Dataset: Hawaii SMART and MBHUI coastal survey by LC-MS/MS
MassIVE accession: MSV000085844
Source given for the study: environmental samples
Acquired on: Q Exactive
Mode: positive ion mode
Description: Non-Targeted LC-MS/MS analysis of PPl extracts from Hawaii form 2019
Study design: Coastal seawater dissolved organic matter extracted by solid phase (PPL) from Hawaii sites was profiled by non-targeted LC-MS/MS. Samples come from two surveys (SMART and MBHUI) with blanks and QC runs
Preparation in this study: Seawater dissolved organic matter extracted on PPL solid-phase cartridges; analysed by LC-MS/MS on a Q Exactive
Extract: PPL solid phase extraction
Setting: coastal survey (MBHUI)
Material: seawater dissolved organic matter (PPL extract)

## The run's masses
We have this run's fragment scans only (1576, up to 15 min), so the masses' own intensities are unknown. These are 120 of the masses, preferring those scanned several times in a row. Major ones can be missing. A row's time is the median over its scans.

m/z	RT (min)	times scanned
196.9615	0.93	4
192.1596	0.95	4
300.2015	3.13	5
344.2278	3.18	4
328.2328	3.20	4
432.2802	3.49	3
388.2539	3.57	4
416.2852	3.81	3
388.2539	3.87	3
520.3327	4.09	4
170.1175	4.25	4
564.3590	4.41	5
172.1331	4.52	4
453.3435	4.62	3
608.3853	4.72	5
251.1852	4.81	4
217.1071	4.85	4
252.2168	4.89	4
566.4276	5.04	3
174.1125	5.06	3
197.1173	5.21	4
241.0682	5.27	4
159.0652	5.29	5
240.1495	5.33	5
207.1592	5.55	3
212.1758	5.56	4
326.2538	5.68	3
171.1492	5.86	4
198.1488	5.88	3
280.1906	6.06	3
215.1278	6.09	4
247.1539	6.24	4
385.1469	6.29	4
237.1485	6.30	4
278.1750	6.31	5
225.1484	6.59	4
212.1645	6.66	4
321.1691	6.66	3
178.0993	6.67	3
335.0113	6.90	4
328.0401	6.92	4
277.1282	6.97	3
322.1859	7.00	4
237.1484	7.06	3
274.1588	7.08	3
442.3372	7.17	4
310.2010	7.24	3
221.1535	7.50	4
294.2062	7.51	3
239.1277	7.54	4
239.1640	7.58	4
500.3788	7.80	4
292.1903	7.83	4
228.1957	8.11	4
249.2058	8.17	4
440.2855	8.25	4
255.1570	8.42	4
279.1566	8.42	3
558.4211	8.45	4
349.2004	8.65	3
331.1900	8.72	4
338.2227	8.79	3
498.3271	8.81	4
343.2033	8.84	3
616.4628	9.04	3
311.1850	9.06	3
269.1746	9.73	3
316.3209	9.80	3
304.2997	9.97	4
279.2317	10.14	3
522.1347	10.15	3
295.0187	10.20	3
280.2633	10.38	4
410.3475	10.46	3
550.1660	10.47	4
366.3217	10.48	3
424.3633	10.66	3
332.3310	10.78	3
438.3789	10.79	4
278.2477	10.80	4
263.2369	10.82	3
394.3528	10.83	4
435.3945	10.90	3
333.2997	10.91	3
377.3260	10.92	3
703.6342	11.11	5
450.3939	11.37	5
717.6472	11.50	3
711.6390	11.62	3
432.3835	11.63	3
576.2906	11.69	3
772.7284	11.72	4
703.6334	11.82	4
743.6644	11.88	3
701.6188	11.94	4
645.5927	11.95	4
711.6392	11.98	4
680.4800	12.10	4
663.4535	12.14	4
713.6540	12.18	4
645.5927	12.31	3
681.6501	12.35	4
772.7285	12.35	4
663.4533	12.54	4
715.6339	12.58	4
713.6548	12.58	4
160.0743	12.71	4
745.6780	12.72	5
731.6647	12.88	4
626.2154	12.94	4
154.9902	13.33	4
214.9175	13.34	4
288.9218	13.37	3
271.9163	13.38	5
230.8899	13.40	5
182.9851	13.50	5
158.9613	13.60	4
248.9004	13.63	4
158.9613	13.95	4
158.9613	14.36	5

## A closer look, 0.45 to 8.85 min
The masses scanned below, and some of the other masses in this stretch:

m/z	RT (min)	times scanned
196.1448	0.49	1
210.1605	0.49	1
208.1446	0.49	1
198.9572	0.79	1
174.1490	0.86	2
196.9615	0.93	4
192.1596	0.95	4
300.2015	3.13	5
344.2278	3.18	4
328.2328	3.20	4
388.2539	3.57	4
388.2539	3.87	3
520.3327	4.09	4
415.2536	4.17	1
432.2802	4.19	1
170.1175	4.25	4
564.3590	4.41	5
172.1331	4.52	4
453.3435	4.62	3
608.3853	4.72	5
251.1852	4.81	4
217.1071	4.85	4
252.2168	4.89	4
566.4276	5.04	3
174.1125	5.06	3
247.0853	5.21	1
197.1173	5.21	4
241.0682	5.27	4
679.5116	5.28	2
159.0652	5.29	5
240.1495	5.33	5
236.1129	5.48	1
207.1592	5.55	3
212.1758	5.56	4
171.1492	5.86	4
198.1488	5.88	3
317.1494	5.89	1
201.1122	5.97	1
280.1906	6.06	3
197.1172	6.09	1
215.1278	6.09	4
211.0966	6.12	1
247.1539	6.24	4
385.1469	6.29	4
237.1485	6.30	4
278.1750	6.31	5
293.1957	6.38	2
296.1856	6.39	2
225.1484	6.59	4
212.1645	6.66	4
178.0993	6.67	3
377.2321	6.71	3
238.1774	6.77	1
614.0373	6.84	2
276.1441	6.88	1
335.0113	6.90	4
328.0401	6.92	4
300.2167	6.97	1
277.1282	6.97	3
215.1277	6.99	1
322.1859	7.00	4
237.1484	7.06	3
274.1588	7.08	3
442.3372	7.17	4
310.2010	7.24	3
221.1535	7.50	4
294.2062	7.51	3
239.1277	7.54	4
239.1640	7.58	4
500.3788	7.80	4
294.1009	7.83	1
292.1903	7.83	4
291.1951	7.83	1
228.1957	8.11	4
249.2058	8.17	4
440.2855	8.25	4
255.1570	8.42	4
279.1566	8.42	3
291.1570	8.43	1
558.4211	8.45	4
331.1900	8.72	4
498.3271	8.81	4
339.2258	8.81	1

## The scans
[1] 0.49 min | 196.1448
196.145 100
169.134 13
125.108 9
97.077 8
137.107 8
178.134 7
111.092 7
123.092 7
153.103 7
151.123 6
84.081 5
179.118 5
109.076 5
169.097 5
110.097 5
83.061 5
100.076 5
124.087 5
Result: Tentative composition C10H18N3O+.
Annotated peaks:
- m/z 196.145 C10H18N3O+ precursor
- m/z 179.118 C10H15N2O+
- m/z 178.134 C10H16N3+
- m/z 169.134 C9H17N2O+
- m/z 153.103 C8H13N2O+
- m/z 151.123 C9H15N2+
- m/z 137.107 C8H13N2+
- m/z 125.108 C7H13N2+
- m/z 124.087 C6H10N3+
- m/z 123.092 C7H11N2+
- m/z 111.092 C6H11N2+
- m/z 110.097 C7H12N+
- m/z 109.076 C6H9N2+
- m/z 100.076 C5H10NO+
- m/z 97.077 C5H9N2+
- m/z 84.081 C5H10N+
- m/z 83.061 C4H7N2+

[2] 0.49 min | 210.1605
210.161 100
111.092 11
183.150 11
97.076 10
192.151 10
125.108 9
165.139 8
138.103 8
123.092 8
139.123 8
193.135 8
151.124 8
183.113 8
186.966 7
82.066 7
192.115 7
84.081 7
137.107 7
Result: Tentative composition C11H20N3O+. This ion alone may not settle the call.
Annotated peaks:
- m/z 210.161 C11H20N3O+ precursor
- m/z 193.135 C11H17N2O+
- m/z 192.151 C11H18N3+
- m/z 183.150 C10H19N2O+
- m/z 165.139 C10H17N2+
- m/z 151.124 C9H15N2+
- m/z 139.123 C8H15N2+
- m/z 138.103 C7H12N3+
- m/z 137.107 C8H13N2+
- m/z 125.108 C7H13N2+
- m/z 123.092 C7H11N2+
- m/z 111.092 C6H11N2+
- m/z 97.076 C5H9N2+
- m/z 84.081 C5H10N+
- m/z 82.066 C5H8N+

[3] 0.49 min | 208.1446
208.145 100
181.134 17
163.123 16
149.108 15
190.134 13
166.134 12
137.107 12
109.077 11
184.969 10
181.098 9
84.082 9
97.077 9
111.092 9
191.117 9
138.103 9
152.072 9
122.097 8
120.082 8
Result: Tentative composition C11H18N3O+.
Candidates for C11H17N3O [M+H]+, with the chance of each:
- Alchornine, C=C(C)C1CN2C(=O)CC(C)(C)NC2=N1, p=0.14
- something else, p=0.86
Annotated peaks:
- m/z 208.145 C11H18N3O+ precursor
- m/z 190.134 C11H16N3+
- m/z 181.134 C10H17N2O+
- m/z 166.134 C9H16N3+
- m/z 163.123 C10H15N2+
- m/z 149.108 C9H13N2+
- m/z 138.103 C7H12N3+
- m/z 137.107 C8H13N2+
- m/z 122.097 C8H12N+
- m/z 120.082 C8H10N+
- m/z 111.092 C6H11N2+
- m/z 109.077 C6H9N2+
- m/z 97.077 C5H9N2+
- m/z 84.082 C5H10N+

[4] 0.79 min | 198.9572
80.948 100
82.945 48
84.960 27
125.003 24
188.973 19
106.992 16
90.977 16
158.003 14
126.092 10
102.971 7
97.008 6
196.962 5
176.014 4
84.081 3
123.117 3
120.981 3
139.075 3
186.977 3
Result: Reads as inorganic or metal-containing ion.

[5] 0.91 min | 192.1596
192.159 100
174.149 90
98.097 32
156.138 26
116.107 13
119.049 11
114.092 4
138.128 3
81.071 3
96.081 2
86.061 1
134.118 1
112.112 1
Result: [M+H]+ of Triisopropanolamine (C9H21NO3); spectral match. CC(O)CN(CC(C)O)CC(C)O.
Annotated peaks:
- m/z 192.159 C9H22NO3+ precursor
- m/z 174.149 C9H20NO2+
- m/z 156.138 C9H18NO+
- m/z 138.128 C9H16N+
- m/z 116.107 C6H14NO+
- m/z 114.092 C6H12NO+
- m/z 98.097 C6H12N+
- m/z 96.081 C6H10N+
- m/z 81.071 C6H9+

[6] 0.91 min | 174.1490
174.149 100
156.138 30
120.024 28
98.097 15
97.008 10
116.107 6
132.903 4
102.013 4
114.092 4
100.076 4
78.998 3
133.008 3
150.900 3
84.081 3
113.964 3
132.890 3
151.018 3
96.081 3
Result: The ion is C9H20NO2+.
Candidates, with the chance of each:
- Triisopropanolamine, CC(O)CN(CC(C)O)CC(C)O as [M+H-H2O]+, p=0.29
- 1-(2,6-dimethylmorpholin-4-yl)propan-2-ol, CC(O)CN1CC(C)OC(C)C1 as [M+H]+, p=0.05
- something else, p=0.66
Annotated peaks:
- m/z 174.149 C9H20NO2+ precursor
- m/z 156.138 C9H18NO+
- m/z 116.107 C6H14NO+
- m/z 114.092 C6H12NO+
- m/z 100.076 C5H10NO+
- m/z 98.097 C6H12N+
- m/z 96.081 C6H10N+
- m/z 84.081 C5H10N+

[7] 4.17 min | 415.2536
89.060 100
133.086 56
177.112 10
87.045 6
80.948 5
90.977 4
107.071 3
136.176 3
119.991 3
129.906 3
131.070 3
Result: The ion is C18H39O10+.
Annotated peaks:
- m/z 177.112 C8H17O4+
- m/z 133.086 C6H13O3+
- m/z 89.060 C4H9O2+
- m/z 87.045 C4H7O2+

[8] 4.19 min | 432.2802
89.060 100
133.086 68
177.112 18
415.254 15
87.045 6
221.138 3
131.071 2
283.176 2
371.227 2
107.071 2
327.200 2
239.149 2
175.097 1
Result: Likely Nonaethylene glycol, OCCOCCOCCOCCOCCOCCOCCOCCOCCO (C18H38O10, [M+NH4]+).
Candidates for C18H38O10 [M+NH4]+, with the chance of each:
- Nonaethylene glycol, OCCOCCOCCOCCOCCOCCOCCOCCOCCO, p=0.88
- something else, p=0.12
Annotated peaks:
- m/z 415.254 C18H39O10+
- m/z 177.112 C8H17O4+ (*CCOCCOCCOCCO)
- m/z 133.086 C6H13O3+ (*CCOCCOCCO)
- m/z 89.060 C4H9O2+ (*CCOCCO)
- m/z 87.045 C4H7O2+

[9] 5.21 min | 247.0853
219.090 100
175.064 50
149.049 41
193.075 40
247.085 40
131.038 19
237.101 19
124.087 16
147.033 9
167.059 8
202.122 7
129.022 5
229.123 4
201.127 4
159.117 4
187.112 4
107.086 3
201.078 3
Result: Probably not a sample metabolite as such: calcium adduct ion, CaC9H19O5+.

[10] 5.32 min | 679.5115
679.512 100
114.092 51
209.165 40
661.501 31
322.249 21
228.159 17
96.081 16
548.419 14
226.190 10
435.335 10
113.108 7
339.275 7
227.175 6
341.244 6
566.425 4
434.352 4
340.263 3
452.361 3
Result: The ion is C36H67N6O6+.
Annotated peaks:
- m/z 679.512 C36H67N6O6+ precursor
- m/z 661.501 C36H65N6O5+
- m/z 548.419 C30H54N5O4+
- m/z 452.361 C24H46N5O3+
- m/z 435.335 C24H43N4O3+
- m/z 341.244 C18H33N2O4+
- m/z 227.175 C12H23N2O2+
- m/z 209.165 C12H21N2O+
- m/z 114.092 C6H12NO+
- m/z 113.108 C6H13N2+
- m/z 96.081 C6H10N+

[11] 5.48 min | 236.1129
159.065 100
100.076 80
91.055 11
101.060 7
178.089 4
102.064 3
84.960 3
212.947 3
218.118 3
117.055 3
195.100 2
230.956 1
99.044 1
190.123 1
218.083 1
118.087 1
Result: The ion is C9H18NO6+.
Annotated peaks:
- m/z 159.065 C7H11O4+
- m/z 101.060 C5H9O2+
- m/z 91.055 C7H7+

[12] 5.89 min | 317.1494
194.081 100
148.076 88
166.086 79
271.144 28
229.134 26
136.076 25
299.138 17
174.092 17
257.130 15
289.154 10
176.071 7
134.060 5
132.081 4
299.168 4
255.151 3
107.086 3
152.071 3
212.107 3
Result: The ion is C17H21N2O4+.
Annotated peaks:
- m/z 271.144 C16H19N2O2+
- m/z 257.130 C15H17N2O2+
- m/z 229.134 C14H17N2O+
- m/z 194.081 C10H12NO3+
- m/z 176.071 C10H10NO2+
- m/z 174.092 C11H12NO+
- m/z 166.086 C9H12NO2+
- m/z 148.076 C9H10NO+
- m/z 136.076 C8H10NO+
- m/z 134.060 C8H8NO+
- m/z 132.081 C9H10N+

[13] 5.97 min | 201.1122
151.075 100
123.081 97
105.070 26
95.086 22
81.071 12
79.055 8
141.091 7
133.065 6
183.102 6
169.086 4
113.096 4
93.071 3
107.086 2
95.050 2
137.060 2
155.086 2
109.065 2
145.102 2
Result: Ion C10H17O4+, likely [M+H]+ of C10H16O4; structure open.
Candidates for C10H16O4 [M+H]+, with the chance of each:
- COC(=O)C1C(CC=O)CC(O)C1C, p=0.13
- COC(=O)C1CC2CCC1C(O)C2O, p=0.05
- 2-(4-methoxycarbonylcyclohexyl)acetic acid, COC(=O)C1CCC(CC(=O)O)CC1, p=0.04
- methyl 5-(5-oxooxolan-2-yl)pentanoate, COC(=O)CCCCC1CCC(=O)O1, p=0.03
- something else, p=0.75
Annotated peaks:
- m/z 183.102 C10H15O3+
- m/z 169.086 C9H13O3+
- m/z 151.075 C9H11O2+
- m/z 141.091 C8H13O2+
- m/z 133.065 C9H9O+
- m/z 123.081 C8H11O+
- m/z 105.070 C8H9+
- m/z 95.086 C7H11+
- m/z 81.071 C6H9+
- m/z 79.055 C6H7+

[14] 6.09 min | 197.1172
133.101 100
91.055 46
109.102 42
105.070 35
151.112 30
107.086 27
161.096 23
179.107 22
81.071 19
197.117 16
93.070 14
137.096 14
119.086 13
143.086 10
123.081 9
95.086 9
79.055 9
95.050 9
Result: The ion is C11H17O3+.
Candidates for C11H16O3 [M+H]+, with the chance of each:
- Loliolide, CC1(C)CC(O)CC2(C)OC(=O)C=C12, p=0.27
- 1-oxacyclododec-9-ene-2,12-dione, O=C1CC=CCCCCCCC(=O)O1, p=0.04
- something else, p=0.69
Annotated peaks:
- m/z 197.117 C11H17O3+ precursor
- m/z 179.107 C11H15O2+
- m/z 161.096 C11H13O+
- m/z 151.112 C10H15O+
- m/z 143.086 C11H11+
- m/z 137.096 C9H13O+
- m/z 133.101 C10H13+
- m/z 123.081 C8H11O+
- m/z 119.086 C9H11+
- m/z 109.102 C8H13+
- m/z 107.086 C8H11+
- m/z 105.070 C8H9+
- m/z 95.086 C7H11+
- m/z 95.050 C6H7O+
- m/z 93.070 C7H9+
- m/z 91.055 C7H7+
- m/z 81.071 C6H9+
- m/z 79.055 C6H7+

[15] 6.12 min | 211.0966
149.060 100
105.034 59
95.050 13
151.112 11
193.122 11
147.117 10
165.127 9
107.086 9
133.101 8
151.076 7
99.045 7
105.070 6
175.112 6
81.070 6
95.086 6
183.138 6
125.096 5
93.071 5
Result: Tentatively 2-(2-Hydroxyethoxy)ethyl benzoate, O=C(OCCOCCO)c1ccccc1 (C11H14O4, [M+H]+).
Candidates for C11H14O4 [M+H]+, with the chance of each:
- 2-(2-Hydroxyethoxy)ethyl benzoate, O=C(OCCOCCO)c1ccccc1, p=0.56
- something else, p=0.44
Annotated peaks:
- m/z 151.076 C9H11O2+
- m/z 149.060 C9H9O2+
- m/z 133.101 C10H13+
- m/z 125.096 C8H13O+
- m/z 107.086 C8H11+
- m/z 105.070 C8H9+
- m/z 105.034 C7H5O+
- m/z 99.045 C5H7O2+
- m/z 95.086 C7H11+
- m/z 95.050 C6H7O+
- m/z 93.071 C7H9+
- m/z 81.070 C6H9+

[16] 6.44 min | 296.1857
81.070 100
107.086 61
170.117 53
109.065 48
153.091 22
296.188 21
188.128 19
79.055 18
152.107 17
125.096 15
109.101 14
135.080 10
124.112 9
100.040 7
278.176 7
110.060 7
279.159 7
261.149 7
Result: The ion is C16H26NO4+.
Annotated peaks:
- m/z 296.188 C16H26NO4+ precursor
- m/z 279.159 C16H23O4+
- m/z 278.176 C16H24NO3+
- m/z 261.149 C16H21O3+
- m/z 188.128 C9H18NO3+
- m/z 170.117 C9H16NO2+
- m/z 153.091 C9H13O2+
- m/z 152.107 C9H14NO+
- m/z 135.080 C9H11O+
- m/z 125.096 C8H13O+
- m/z 124.112 C8H14N+
- m/z 110.060 C6H8NO+
- m/z 109.101 C8H13+
- m/z 109.065 C7H9O+
- m/z 107.086 C8H11+
- m/z 100.040 C4H6NO2+
- m/z 81.070 C6H9+
- m/z 79.055 C6H7+

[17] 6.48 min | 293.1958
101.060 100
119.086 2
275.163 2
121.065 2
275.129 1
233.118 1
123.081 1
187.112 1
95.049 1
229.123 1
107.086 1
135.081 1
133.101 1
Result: Ion C14H29O6+, likely [M+H]+ of C14H28O6; structure open.
Candidates for C14H28O6 [M+H]+, with the chance of each:
- CCC(=O)OCCOCCOCCOCCOC(C)C (in silico), p=0.05
- CC(=O)OCC(C)OCC(C)OCC(C)OCC(C)O (in silico), p=0.04
- CC(=O)OC(C)COC(C)COC(C)COC(C)CO (in silico), p=0.03
- something else, p=0.88
Annotated peaks:
- m/z 101.060 C5H9O2+

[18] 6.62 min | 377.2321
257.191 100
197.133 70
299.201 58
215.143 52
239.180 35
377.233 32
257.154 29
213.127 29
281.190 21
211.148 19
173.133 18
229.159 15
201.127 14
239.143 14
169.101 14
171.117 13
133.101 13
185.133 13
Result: The ion is C22H33O5+.
Annotated peaks:
- m/z 377.233 C22H33O5+ precursor
- m/z 299.201 C20H27O2+
- m/z 281.190 C20H25O+
- m/z 257.191 C18H25O+
- m/z 257.154 C17H21O2+
- m/z 239.180 C18H23+
- m/z 229.159 C16H21O+
- m/z 215.143 C15H19O+
- m/z 213.127 C15H17O+
- m/z 211.148 C16H19+
- m/z 201.127 C14H17O+
- m/z 197.133 C15H17+
- m/z 185.133 C14H17+
- m/z 173.133 C13H17+
- m/z 171.117 C13H15+
- m/z 169.101 C13H13+
- m/z 133.101 C10H13+

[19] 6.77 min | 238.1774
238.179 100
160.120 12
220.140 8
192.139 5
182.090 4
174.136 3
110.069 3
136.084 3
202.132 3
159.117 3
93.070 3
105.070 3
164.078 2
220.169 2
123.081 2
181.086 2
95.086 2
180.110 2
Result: The ion is C12H25NNaO2+. This ion alone may not settle the call.

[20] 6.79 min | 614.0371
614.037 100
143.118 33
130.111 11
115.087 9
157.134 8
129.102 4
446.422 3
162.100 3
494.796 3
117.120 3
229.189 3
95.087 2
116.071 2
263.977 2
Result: Small ions: 157.134 C8H17N2O+, 143.118 C7H15N2O+, 116.071 C5H10NO2+, 115.087 C5H11N2O+.

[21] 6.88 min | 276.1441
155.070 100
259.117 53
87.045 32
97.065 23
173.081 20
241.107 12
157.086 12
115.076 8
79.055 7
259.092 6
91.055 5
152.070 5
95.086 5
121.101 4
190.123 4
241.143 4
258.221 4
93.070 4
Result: Ion C12H22NO6+, likely [M+NH4]+ of C12H18O6; structure open.
Candidates for C12H18O6 [M+NH4]+, with the chance of each:
- 4,8,12-trimethyl-1,5,9-trioxacyclododecane-2,6,10-trione, CC1CC(=O)OC(C)CC(=O)OC(C)CC(=O)O1, p=0.48
- 3,8,12-trimethyl-1,5,9-trioxacyclododecane-2,6,10-trione, CC1CC(=O)OCC(C)C(=O)OC(C)CC(=O)O1, p=0.06
- 3-(3-but-3-enoyloxybutanoyloxy)butanoic acid, C=CCC(=O)OC(C)CC(=O)OC(C)CC(=O)O, p=0.03
- something else, p=0.43
Annotated peaks:
- m/z 241.107 C12H17O5+
- m/z 173.081 C8H13O4+
- m/z 157.086 C8H13O3+
- m/z 155.070 C8H11O3+
- m/z 115.076 C6H11O2+
- m/z 97.065 C6H9O+
- m/z 95.086 C7H11+
- m/z 91.055 C7H7+
- m/z 87.045 C4H7O2+
- m/z 79.055 C6H7+

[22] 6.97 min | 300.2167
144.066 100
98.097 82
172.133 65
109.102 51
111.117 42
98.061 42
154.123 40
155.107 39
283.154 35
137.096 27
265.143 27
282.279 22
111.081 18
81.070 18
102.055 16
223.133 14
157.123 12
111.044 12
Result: The ion is C16H30NO4+.
Annotated peaks:
- m/z 223.133 C13H19O3+
- m/z 172.133 C9H18NO2+
- m/z 157.123 C9H17O2+
- m/z 155.107 C9H15O2+
- m/z 154.123 C9H16NO+
- m/z 144.066 C6H10NO3+
- m/z 137.096 C9H13O+
- m/z 111.117 C8H15+
- m/z 111.081 C7H11O+
- m/z 111.044 C6H7O2+
- m/z 109.102 C8H13+
- m/z 102.055 C4H8NO2+
- m/z 98.097 C6H12N+
- m/z 98.061 C5H8NO+
- m/z 81.070 C6H9+

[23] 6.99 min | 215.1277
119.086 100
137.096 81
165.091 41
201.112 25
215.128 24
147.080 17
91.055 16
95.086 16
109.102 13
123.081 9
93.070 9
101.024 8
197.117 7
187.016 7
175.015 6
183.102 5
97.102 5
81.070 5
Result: Ion C11H19O4+, likely [M+H]+ of C11H18O4; structure open.
Candidates for C11H18O4 [M+H]+, with the chance of each:
- 3-cyclohexyl-4-methoxy-4-oxobutanoic acid, COC(=O)C(CC(=O)O)C1CCCCC1, p=0.08
- 2-(cyclohexylmethyl)-3-methoxy-3-oxopropanoic acid, COC(=O)C(CC1CCCCC1)C(=O)O, p=0.04
- something else, p=0.88
Annotated peaks:
- m/z 215.128 C11H19O4+ precursor
- m/z 201.112 C10H17O4+
- m/z 197.117 C11H17O3+
- m/z 183.102 C10H15O3+
- m/z 165.091 C10H13O2+
- m/z 147.080 C10H11O+
- m/z 137.096 C9H13O+
- m/z 123.081 C8H11O+
- m/z 119.086 C9H11+
- m/z 109.102 C8H13+
- m/z 101.024 C4H5O3+
- m/z 97.102 C7H13+
- m/z 95.086 C7H11+
- m/z 93.070 C7H9+
- m/z 91.055 C7H7+
- m/z 81.070 C6H9+

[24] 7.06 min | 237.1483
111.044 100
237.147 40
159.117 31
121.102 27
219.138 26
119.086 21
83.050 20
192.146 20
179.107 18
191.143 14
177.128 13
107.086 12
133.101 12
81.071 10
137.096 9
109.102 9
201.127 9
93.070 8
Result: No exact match. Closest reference: 7-methylidene-10-oxo-4-propan-2-ylundec-5-enoic acid, C=C(C=CC(CCC(=O)O)C(C)C)CCC(C)=O ([M+H]+ 253.1798), shifted by -16.0313 (-CH4). Formula C14H20O3, [M+H]+. The formula is firmer than the structure.
Annotated peaks:
- m/z 237.147 C14H21O3+ precursor
- m/z 219.138 C14H19O2+
- m/z 201.127 C14H17O+
- m/z 179.107 C11H15O2+
- m/z 177.128 C12H17O+
- m/z 159.117 C12H15+
- m/z 137.096 C9H13O+
- m/z 133.101 C10H13+
- m/z 119.086 C9H11+
- m/z 111.044 C6H7O2+
- m/z 109.102 C8H13+
- m/z 107.086 C8H11+
- m/z 93.070 C7H9+
- m/z 81.071 C6H9+

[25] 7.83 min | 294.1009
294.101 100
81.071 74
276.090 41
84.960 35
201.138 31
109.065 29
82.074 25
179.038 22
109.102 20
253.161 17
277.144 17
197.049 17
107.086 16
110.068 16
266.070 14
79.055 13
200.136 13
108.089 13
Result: Losses from the precursor: H2O to 276.090, C2H4 to 266.070. Small ions: 109.102 C8H13+, 109.065 C7H9O+, 107.086 C8H11+, 81.071 C6H9+, 79.055 C6H7+.

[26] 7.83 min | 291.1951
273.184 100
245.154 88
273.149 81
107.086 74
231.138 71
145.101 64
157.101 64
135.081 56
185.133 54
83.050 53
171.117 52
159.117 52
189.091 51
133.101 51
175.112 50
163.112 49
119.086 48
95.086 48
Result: The ion is C18H27O3+.
Annotated peaks:
- m/z 245.154 C16H21O2+
- m/z 231.138 C15H19O2+
- m/z 189.091 C12H13O2+
- m/z 185.133 C14H17+
- m/z 175.112 C12H15O+
- m/z 171.117 C13H15+
- m/z 163.112 C11H15O+
- m/z 159.117 C12H15+
- m/z 157.101 C12H13+
- m/z 145.101 C11H13+
- m/z 135.081 C9H11O+
- m/z 133.101 C10H13+
- m/z 119.086 C9H11+
- m/z 107.086 C8H11+
- m/z 95.086 C7H11+
- m/z 83.050 C5H7O+

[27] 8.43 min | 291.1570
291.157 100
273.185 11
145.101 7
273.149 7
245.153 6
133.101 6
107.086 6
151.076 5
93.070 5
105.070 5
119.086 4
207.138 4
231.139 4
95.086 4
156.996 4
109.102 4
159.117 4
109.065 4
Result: The ion is C15H24NaO4+. This ion alone may not settle the call.
Annotated peaks:
- m/z 291.157 C15H24NaO4+ precursor
- m/z 231.139 C15H19O2+
- m/z 207.138 C13H19O2+
- m/z 159.117 C12H15+
- m/z 151.076 C9H11O2+
- m/z 145.101 C11H13+
- m/z 133.101 C10H13+
- m/z 119.086 C9H11+
- m/z 109.102 C8H13+
- m/z 109.065 C7H9O+
- m/z 107.086 C8H11+
- m/z 105.070 C8H9+
- m/z 95.086 C7H11+
- m/z 93.070 C7H9+

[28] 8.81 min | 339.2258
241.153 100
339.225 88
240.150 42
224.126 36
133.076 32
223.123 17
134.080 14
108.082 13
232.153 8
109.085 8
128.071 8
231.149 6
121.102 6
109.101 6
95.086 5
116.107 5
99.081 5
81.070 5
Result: The ion is C21H28N3O+. What was isolated is the M+1 isotope of that ion.

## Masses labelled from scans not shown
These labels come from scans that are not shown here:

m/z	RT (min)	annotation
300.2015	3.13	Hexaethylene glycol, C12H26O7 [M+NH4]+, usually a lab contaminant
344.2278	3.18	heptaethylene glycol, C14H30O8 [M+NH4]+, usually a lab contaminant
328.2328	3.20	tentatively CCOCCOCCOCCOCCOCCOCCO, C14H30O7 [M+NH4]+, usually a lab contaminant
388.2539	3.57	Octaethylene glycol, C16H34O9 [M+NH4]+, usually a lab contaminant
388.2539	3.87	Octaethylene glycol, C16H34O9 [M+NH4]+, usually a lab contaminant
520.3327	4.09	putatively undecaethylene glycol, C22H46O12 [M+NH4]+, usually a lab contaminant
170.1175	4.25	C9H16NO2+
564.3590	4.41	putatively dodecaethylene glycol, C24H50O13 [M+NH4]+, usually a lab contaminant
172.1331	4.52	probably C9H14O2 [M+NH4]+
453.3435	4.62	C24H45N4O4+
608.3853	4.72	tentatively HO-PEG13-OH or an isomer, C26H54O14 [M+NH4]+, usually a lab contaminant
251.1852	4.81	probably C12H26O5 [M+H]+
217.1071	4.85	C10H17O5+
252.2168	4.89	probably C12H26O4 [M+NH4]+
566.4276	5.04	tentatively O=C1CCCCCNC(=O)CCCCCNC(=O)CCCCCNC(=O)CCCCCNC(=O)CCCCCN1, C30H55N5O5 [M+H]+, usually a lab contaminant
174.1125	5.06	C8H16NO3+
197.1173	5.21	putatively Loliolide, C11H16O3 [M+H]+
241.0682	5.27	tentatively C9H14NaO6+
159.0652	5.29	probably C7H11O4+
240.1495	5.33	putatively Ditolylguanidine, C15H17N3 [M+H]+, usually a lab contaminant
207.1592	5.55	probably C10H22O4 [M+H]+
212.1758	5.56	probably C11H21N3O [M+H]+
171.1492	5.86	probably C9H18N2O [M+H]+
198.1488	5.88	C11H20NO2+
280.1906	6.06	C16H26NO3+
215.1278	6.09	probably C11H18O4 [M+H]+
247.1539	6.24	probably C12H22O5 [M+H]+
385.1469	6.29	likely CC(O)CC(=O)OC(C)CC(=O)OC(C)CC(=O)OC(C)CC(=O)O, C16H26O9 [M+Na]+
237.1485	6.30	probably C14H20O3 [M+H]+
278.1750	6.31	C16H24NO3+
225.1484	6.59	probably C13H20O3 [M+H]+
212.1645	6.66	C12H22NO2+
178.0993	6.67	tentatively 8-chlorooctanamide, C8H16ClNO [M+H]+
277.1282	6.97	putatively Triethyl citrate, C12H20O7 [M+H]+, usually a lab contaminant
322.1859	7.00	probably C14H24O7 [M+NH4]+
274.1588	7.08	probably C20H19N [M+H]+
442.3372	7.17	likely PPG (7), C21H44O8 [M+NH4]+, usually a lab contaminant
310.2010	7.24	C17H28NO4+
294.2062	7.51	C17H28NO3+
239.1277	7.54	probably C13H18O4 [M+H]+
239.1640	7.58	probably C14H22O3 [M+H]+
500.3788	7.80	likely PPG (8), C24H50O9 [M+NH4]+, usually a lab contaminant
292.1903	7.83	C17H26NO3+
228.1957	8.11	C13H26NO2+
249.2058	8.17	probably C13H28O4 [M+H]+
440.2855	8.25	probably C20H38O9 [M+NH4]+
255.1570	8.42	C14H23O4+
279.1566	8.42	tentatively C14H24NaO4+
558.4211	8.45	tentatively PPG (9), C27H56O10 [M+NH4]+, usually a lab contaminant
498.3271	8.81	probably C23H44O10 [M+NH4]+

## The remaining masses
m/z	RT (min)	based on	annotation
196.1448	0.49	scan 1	tentatively C10H18N3O+
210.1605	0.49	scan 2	tentatively C11H20N3O+
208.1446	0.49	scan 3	tentatively C11H18N3O+
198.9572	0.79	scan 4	probably an inorganic or metal-containing ion
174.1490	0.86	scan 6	C9H20NO2+
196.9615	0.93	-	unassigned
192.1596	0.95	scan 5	putatively Triisopropanolamine, C9H21NO3 [M+H]+, usually a lab contaminant
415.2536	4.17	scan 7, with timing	probably [M+H]+ of the molecule that gives 432.2802 (likely Nonaethylene glycol), usually a lab contaminant
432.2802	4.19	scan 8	likely Nonaethylene glycol, C18H38O10 [M+NH4]+, usually a lab contaminant
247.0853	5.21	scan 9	probably a calcium adduct ion
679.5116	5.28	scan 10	C36H67N6O6+
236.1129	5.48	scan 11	C9H18NO6+
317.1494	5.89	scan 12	C17H21N2O4+
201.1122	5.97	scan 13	probably C10H16O4 [M+H]+
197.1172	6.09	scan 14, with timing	probably [M+H-H2O]+ of the molecule that gives 215.1278 (C11H18O4)
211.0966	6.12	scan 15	tentatively 2-(2-Hydroxyethoxy)ethyl benzoate, C11H14O4 [M+H]+, usually a lab contaminant
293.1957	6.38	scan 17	probably C14H28O6 [M+H]+
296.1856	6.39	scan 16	C16H26NO4+
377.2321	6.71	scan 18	C22H33O5+
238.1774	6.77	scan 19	probably C12H25NNaO2+
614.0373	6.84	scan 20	unassigned
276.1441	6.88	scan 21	probably C12H18O6 [M+NH4]+
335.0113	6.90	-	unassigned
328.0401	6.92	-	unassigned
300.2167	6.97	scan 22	C16H30NO4+
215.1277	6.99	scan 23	probably C11H18O4 [M+H]+
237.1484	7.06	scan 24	probably C14H20O3 [M+H]+
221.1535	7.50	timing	probably [M+H-H2O]+ of the molecule that gives 239.1640 (C14H22O3)
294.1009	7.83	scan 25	unassigned
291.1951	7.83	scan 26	C18H27O3+
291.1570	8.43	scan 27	probably C15H24NaO4+
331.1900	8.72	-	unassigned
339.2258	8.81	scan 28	perhaps an isotope peak of C21H28N3O+

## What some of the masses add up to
- At 4.19 min, 2 masses probably come from one molecule, likely Nonaethylene glycol (C18H38O10), usually a lab contaminant: 432.2802 [M+NH4]+ and 415.2536 [M+H]+.
- At 6.09 min, 2 masses probably come from one molecule, C11H18O4: 215.1278 [M+H]+ and 197.1172 [M+H-H2O]+.
- At 7.58 min, 2 masses probably come from one molecule, C14H22O3: 239.1640 [M+H]+ and 221.1535 [M+H-H2O]+.